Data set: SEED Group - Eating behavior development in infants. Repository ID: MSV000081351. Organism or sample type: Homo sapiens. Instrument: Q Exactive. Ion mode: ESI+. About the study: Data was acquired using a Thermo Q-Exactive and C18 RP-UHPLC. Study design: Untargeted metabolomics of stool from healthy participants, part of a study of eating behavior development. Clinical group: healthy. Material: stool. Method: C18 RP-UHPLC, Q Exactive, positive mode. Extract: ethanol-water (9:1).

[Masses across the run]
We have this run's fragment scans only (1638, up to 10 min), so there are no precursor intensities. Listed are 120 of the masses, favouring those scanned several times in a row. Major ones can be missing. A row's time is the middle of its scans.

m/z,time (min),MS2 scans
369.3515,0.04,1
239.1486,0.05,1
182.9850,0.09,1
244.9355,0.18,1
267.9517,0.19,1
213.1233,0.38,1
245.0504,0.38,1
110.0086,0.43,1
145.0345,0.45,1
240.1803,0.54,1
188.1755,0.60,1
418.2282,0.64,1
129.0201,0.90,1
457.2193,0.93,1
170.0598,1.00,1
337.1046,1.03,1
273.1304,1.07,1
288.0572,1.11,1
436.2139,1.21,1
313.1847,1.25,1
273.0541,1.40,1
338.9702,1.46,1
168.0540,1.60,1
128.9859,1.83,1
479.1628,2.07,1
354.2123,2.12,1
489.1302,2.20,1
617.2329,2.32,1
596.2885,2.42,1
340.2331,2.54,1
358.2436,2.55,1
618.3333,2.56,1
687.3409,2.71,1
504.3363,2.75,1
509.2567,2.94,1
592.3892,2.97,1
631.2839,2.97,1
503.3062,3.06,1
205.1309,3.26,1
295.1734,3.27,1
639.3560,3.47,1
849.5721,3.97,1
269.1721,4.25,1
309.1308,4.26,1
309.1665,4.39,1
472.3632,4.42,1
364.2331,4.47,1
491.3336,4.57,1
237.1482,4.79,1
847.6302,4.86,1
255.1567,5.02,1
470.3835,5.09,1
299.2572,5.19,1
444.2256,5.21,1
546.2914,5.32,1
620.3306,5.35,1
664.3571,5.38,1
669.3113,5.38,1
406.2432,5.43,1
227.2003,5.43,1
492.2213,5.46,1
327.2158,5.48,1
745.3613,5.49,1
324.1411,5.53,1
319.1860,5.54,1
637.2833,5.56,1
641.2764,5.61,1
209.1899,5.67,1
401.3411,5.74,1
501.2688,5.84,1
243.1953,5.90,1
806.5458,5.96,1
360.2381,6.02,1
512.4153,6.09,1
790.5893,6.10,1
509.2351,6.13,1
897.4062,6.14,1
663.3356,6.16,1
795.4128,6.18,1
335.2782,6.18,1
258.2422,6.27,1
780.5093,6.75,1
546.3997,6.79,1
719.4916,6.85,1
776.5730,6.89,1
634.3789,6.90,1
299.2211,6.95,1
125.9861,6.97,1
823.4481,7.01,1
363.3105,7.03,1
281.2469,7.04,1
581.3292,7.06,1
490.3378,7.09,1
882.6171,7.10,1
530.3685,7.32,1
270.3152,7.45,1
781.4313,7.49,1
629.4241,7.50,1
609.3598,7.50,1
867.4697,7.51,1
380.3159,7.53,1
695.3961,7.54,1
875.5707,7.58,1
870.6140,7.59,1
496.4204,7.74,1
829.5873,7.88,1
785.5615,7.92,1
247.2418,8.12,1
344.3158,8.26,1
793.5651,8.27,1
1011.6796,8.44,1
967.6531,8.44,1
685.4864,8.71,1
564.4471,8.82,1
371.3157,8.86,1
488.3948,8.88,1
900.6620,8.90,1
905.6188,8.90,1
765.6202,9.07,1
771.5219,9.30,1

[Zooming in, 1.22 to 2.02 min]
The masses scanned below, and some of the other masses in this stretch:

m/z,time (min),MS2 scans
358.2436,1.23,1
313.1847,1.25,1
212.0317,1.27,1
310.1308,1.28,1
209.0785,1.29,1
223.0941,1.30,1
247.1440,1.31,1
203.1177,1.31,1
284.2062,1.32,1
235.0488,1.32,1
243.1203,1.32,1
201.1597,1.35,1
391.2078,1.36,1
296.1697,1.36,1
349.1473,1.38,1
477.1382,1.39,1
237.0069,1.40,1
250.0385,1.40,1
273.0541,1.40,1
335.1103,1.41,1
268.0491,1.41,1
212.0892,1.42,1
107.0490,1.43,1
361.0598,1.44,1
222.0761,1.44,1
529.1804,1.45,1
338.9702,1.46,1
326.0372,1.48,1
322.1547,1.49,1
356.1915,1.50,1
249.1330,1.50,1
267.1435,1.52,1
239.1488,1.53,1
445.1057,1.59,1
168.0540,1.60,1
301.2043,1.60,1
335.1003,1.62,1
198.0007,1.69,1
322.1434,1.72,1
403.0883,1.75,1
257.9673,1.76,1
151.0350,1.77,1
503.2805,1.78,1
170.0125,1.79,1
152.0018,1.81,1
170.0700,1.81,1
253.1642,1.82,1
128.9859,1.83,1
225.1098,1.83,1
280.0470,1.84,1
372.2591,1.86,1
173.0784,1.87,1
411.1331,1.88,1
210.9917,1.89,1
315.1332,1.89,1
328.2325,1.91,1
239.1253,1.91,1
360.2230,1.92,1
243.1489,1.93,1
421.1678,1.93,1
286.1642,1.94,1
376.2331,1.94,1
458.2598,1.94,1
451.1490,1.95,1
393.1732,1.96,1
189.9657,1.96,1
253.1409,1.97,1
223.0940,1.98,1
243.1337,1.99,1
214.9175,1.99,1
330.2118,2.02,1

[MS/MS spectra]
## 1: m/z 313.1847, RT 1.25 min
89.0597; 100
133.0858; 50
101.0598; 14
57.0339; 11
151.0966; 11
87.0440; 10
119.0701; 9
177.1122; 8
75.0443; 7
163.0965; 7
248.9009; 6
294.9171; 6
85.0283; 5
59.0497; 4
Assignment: C13H29O8+; most likely C13H28O8 as [M+H]+. No structure assigned. Confidence 0.93.
Possible structures for C13H28O8 [M+H]+ (probability): OCCOCCOCCOCC(O)COCCOCCO (in silico): 0.13; OCCOCCOCCOCC(CO)OCCOCCO: 0.08; OCCOCCOCC(COCCO)OCCOCCO: 0.04; pentaerythritol ethoxylate (3/4 EO/OH), OCCOCC(COCCO)(COCCO)COCCO: 0.03; none of these: 0.72
Fragment ions: 57.0339 C3H5O+; 59.0497 C3H7O+; 75.0443 C3H7O2+; 85.0283 C4H5O2+; 87.0440 C4H7O2+; 89.0597 C4H9O2+; 101.0598 C5H9O2+; 119.0701 C5H11O3+; 151.0966 C6H15O4+; 163.0965 C7H15O4+; 177.1122 C8H17O4+

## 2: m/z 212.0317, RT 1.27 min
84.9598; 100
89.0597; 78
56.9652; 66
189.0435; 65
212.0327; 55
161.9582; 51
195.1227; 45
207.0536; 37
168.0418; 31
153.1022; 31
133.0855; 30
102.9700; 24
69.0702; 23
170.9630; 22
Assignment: Ion formula C10H7NNaO3+; adduct and structure open. This ion alone may not settle the call. Some main peaks are unassigned, so the spectrum may be mixed.

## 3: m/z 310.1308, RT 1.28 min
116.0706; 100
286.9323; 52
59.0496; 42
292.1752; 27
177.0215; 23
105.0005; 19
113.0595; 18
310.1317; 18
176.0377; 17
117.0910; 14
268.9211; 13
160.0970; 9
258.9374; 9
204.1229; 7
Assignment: By mass alone: 160.0970 C7H14NO3+, 117.0910 C6H13O2+, 116.0706 C5H10NO2+, 59.0496 C3H7O+.

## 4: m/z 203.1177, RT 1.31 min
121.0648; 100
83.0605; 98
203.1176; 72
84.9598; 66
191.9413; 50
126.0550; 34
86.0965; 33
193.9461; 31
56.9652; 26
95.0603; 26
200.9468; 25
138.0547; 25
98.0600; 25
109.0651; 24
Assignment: C12H15N2O+; most likely C12H14N2O as [M+H]+. No structure assigned.

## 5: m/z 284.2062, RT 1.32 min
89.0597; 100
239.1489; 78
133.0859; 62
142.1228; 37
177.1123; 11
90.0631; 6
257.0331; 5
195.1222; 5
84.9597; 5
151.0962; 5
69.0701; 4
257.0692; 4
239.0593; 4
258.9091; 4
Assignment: Ion formula C12H30NO6+; adduct and structure open. Confidence 0.98.
Fragment ions: 69.0701 C5H9+; 89.0597 C4H9O2+; 151.0962 C6H15O4+; 195.1222 C8H19O5+ (C4H11NO lost); 239.1489 C10H23O6+ (C2H7N lost)

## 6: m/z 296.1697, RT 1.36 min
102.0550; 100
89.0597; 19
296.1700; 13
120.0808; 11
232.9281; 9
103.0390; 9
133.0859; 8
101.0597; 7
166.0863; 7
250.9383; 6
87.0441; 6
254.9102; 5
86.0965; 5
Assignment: C12H26NO7+; most likely C12H25NO7 as [M+H]+. No structure assigned. Confidence 0.91.
Possible structures for C12H25NO7 [M+H]+ (probability): NC(=O)COCCOCCOCCOCCOCCO: 0.19; NCC(=O)OCCOCCOCCOCCOCCO (in silico): 0.06; none of these: 0.75
Fragment ions: 86.0965 C5H12N+; 87.0441 C4H7O2+; 89.0597 C4H9O2+; 101.0597 C5H9O2+; 102.0550 C4H8NO2+; 103.0390 C4H7O3+; 120.0808 C8H10N+; 166.0863 C9H12NO2+; 296.1700 C12H26NO7+ precursor

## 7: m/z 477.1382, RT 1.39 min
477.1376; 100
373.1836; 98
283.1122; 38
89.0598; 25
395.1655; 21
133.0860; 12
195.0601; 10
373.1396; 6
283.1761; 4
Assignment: By mass alone: 89.0598 C4H9O2+. Commonly read as 89.0598 (polyethylene glycol unit), though other structures fit.

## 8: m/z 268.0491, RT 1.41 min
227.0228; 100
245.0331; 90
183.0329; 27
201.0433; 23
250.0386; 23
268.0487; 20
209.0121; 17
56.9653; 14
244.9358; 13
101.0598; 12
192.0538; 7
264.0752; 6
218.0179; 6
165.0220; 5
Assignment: Precursor loses H2O to 250.0386. By mass alone: 101.0598 C5H9O2+.

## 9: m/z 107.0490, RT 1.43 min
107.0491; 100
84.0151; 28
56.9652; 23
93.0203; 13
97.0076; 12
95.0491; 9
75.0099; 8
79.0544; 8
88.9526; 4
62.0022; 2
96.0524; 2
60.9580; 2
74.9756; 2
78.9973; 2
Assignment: Ion formula probably C7H7O+. May be an in-source fragment.

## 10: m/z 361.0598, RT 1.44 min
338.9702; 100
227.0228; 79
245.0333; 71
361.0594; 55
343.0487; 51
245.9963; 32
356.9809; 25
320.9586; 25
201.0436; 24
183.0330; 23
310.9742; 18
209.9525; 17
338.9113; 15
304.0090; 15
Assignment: Precursor loses H2O to 343.0487.

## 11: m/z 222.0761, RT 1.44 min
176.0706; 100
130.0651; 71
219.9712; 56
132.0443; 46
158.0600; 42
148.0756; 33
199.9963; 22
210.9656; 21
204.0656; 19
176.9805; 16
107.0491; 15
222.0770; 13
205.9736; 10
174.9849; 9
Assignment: C11H12NO4+; most likely C11H11NO4 as [M+H]+. No structure assigned. Confidence 0.95.
Fragment ions: 107.0491 C7H7O+; 130.0651 C9H8N+ (C2H4O4 lost); 132.0443 C8H6NO+ (C3H6O3 lost); 148.0756 C9H10NO+ (C2H2O3 lost); 158.0600 C10H8NO+ (CH2O2 + H2O lost); 176.0706 C10H10NO2+ (CH2O2 lost); 204.0656 C11H10NO3+ (H2O lost); 222.0770 C11H12NO4+ precursor

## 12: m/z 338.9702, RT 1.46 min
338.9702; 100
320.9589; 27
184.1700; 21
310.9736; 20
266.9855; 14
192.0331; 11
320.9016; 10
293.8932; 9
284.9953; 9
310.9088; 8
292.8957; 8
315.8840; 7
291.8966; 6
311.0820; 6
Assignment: Reads as inorganic or metal-containing ion. Confidence 0.65.

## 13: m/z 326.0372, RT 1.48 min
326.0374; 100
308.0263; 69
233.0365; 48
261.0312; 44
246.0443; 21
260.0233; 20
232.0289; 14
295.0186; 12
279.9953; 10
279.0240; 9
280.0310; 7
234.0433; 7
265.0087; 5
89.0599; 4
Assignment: Likely Urothion, CSc1c(C(O)CO)sc2nc3nc(N)[nH]c(=O)c3nc12 (C11H11N5O3S2, [M+H]+). Confidence 0.77. Class: Pteridines and derivatives.
Possible structures for C11H11N5O3S2 [M+H]+ (probability): Urothion, CSc1c(C(O)CO)sc2nc3nc(N)[nH]c(=O)c3nc12: 0.77; none of these: 0.23
Fragment ions: 232.0289 C9H6N5OS+ (C2H6O2S lost); 233.0365 C9H7N5OS+•; 234.0433 C9H8N5OS+ (C2H4O2S lost); 246.0443 C10H8N5OS+ (CH4O2S lost); 260.0233 C10H6N5O2S+; 261.0312 C10H7N5O2S+•; 279.0240 C10H9N5OS2+•; 279.9953 C9H6N5O2S2+ (C2H6O lost); 280.0310 C10H10N5OS2+ (CH2O2 lost); 295.0186 C10H9N5O2S2+•; 308.0263 C11H10N5O2S2+ (H2O lost); 326.0374 C11H12N5O3S2+ precursor

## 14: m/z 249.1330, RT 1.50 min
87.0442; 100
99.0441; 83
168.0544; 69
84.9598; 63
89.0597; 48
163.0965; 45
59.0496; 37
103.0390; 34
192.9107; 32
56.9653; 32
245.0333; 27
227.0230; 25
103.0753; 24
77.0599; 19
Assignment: Ion formula probably C11H21O6+.

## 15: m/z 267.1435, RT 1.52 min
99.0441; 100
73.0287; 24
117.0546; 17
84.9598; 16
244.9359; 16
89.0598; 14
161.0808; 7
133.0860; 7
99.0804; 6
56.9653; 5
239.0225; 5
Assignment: C11H23O7+; most likely C11H22O7 as [M+H]+. No structure assigned. Confidence 0.94.
Possible structures for C11H22O7 [M+H]+ (probability): O=C(O)CCOCCOCCOCCOCCO (in silico): 0.04; O=C(CCO)OCCOCCOCCOCCO (in silico): 0.03; O=C(CCOCCO)OCCOCCOCCO (in silico): 0.03; none of these: 0.90
Fragment ions: 73.0287 C3H5O2+; 89.0598 C4H9O2+; 99.0441 C5H7O2+; 99.0804 C6H11O+; 117.0546 C5H9O3+; 161.0808 C7H13O4+

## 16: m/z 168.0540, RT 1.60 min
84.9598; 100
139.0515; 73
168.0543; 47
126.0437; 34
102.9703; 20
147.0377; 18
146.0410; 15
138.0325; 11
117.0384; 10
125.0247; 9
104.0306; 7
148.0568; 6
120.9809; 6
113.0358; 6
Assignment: Reads as metal adduct ion. Confidence 0.57.

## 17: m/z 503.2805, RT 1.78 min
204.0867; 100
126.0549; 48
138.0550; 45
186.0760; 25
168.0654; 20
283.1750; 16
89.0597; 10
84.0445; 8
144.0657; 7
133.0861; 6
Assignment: C20H43N2O12+; most likely C20H39NO12 as [M+NH4]+. No structure assigned. Confidence 0.89. Class: Organooxygen compounds.
Possible structures for C20H39NO12 [M+NH4]+ (probability): CC(=O)NC1C(OCCOCCOCCOCCOCCOCCO)OC(CO)C(O)C1O (in silico): 0.16; none of these: 0.84
Fragment ions: 84.0445 C4H6NO+; 89.0597 C4H9O2+; 126.0549 C6H8NO2+; 138.0550 C7H8NO2+; 144.0657 C6H10NO3+; 168.0654 C8H10NO3+; 186.0760 C8H12NO4+; 204.0867 C8H14NO5+; 283.1750 C12H27O7+

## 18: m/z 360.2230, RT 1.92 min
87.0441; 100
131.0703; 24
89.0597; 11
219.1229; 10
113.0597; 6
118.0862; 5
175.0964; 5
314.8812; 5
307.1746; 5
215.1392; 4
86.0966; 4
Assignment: Ion formula probably C14H34NO9+. Confidence 0.58.
Fragment ions: 87.0441 C4H7O2+; 89.0597 C4H9O2+; 113.0597 C6H9O2+; 131.0703 C6H11O3+; 175.0964 C8H15O4+; 307.1746 C14H27O7+ (2 H2O + NH3 lost)

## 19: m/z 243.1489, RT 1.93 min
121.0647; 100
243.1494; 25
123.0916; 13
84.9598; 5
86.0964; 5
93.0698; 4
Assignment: C15H19N2O+; most likely C15H18N2O as [M+H]+. No structure assigned. Confidence 0.71.
Fragment ions: 86.0964 C5H12N+; 93.0698 C7H9+; 121.0647 C8H9O+; 123.0916 C7H11N2+; 243.1494 C15H19N2O+ precursor

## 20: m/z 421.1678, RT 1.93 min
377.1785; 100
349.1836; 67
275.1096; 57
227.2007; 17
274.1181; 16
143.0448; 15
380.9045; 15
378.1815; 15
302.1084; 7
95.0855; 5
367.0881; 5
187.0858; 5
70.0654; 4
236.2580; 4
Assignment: Precursor loses CO2 to 377.1785, C6H10O4 to 275.1096. By mass alone: 143.0448 C5H7N2O3+.

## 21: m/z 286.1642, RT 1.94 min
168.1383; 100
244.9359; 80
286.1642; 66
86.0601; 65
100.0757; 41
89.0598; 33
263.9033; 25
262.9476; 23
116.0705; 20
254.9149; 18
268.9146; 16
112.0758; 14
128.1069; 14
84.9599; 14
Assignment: Ion formula probably C14H24NO5+. This ion alone may not settle the call. Confidence 0.61.
Fragment ions: 86.0601 C4H8NO+; 89.0598 C4H9O2+; 100.0757 C5H10NO+; 112.0758 C6H10NO+; 116.0705 C5H10NO2+; 128.1069 C7H14NO+; 168.1383 C10H18NO+; 286.1642 C14H24NO5+ precursor

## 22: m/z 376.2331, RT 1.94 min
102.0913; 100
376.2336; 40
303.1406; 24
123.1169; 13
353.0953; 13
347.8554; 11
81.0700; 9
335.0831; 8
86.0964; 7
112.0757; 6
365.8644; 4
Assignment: Ion formula probably C18H34NO7+. Confidence 0.58.
Fragment ions: 81.0700 C6H9+; 86.0964 C5H12N+; 102.0913 C5H12NO+; 112.0757 C6H10NO+; 123.1169 C9H15+; 376.2336 C18H34NO7+ precursor

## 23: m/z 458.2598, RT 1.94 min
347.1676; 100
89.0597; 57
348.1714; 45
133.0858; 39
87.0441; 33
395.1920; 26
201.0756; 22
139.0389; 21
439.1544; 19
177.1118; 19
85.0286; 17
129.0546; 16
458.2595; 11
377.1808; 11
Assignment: Ion formula probably C19H40NO11+. This scan alone may not settle the call. Confidence 0.77.
Fragment ions: 85.0286 C4H5O2+; 87.0441 C4H7O2+; 89.0597 C4H9O2+; 129.0546 C6H9O3+; 139.0389 C7H7O3+; 177.1118 C8H17O4+; 201.0756 C9H13O5+; 377.1808 C17H29O9+; 395.1920 C17H31O10+; 458.2595 C19H40NO11+ precursor

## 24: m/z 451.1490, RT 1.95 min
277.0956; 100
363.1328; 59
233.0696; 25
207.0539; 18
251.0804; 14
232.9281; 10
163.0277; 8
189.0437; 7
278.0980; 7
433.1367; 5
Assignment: Tentative formulas, best first: C16H27N4O9S+ 0.37.

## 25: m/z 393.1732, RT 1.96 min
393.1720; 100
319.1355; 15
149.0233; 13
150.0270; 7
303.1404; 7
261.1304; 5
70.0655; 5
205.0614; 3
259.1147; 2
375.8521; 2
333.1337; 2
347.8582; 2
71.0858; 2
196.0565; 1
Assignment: Precursor loses C5H8O4 to 261.1304. By mass alone: 71.0858 C5H11+, 70.0655 C4H8N+. Commonly read as 70.0655 (proline immonium), though other structures fit.

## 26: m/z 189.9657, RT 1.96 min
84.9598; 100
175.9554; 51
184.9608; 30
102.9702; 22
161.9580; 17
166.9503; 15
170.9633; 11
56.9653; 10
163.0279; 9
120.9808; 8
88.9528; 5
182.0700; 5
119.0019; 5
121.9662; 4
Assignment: Reads as inorganic or metal-containing ion. Confidence 0.80.

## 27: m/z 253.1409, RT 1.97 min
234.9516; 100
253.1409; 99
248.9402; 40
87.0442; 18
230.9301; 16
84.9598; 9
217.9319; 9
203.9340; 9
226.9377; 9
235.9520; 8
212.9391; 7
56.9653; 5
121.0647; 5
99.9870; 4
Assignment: Ion formula probably C12H22NaO4+. This spectrum alone may not be enough to confirm it.

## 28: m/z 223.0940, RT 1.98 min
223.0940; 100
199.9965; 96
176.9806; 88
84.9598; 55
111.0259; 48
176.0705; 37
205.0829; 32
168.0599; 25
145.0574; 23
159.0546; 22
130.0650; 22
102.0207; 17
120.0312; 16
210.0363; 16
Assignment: Precursor loses H2O to 205.0829. By mass alone: 130.0650 C9H8N+. Commonly read as 130.0650 (indole methylene), though other structures fit.

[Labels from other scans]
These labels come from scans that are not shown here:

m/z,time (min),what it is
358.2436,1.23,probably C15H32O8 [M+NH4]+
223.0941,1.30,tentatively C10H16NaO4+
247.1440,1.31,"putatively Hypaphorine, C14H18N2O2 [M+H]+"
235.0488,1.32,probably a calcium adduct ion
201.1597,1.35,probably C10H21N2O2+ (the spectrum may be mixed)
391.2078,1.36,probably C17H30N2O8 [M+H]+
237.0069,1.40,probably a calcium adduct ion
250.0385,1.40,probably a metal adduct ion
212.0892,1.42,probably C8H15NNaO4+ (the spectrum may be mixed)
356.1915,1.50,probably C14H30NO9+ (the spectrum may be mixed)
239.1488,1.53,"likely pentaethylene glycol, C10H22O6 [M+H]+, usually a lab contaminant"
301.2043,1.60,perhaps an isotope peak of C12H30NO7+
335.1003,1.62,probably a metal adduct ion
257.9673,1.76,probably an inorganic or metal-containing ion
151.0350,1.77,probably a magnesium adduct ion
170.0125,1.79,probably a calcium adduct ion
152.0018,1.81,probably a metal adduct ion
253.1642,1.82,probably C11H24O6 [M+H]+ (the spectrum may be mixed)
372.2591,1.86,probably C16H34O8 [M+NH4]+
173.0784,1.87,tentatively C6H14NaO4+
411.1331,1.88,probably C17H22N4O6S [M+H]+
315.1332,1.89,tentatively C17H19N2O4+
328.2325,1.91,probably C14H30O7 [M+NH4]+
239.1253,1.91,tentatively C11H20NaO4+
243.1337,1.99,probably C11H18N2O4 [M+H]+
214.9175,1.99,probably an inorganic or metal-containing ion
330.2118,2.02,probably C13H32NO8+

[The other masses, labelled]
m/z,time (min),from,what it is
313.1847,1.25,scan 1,probably C13H28O8 [M+H]+
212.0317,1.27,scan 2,probably C10H7NNaO3+ (the spectrum may be mixed)
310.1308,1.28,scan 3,no label
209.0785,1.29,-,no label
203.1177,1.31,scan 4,probably C12H14N2O [M+H]+
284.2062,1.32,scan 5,C12H30NO6+
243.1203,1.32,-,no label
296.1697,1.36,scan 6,probably C12H25NO7 [M+H]+
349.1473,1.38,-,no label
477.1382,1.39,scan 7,no label
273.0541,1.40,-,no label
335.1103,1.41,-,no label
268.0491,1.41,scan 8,no label
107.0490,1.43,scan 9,tentatively C7H7O+
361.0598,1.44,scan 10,no label
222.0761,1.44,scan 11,probably C11H11NO4 [M+H]+
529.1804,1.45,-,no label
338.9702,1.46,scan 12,probably an inorganic or metal-containing ion
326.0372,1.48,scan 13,"likely Urothion, C11H11N5O3S2 [M+H]+"
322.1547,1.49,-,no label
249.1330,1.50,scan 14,tentatively C11H21O6+
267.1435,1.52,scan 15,probably C11H22O7 [M+H]+
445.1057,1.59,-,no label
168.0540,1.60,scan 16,probably a metal adduct ion
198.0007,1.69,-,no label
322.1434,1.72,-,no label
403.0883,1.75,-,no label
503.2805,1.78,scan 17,probably C20H39NO12 [M+NH4]+
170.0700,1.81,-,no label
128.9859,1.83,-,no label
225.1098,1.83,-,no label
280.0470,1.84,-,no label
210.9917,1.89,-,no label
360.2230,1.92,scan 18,tentatively C14H34NO9+
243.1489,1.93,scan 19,probably C15H18N2O [M+H]+
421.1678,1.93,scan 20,no label
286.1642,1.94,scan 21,tentatively C14H24NO5+
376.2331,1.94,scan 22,tentatively C18H34NO7+
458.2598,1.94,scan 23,tentatively C19H40NO11+
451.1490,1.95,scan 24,no label
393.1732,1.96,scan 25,no label
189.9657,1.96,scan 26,probably an inorganic or metal-containing ion
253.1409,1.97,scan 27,tentatively C12H22NaO4+
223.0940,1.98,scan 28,no label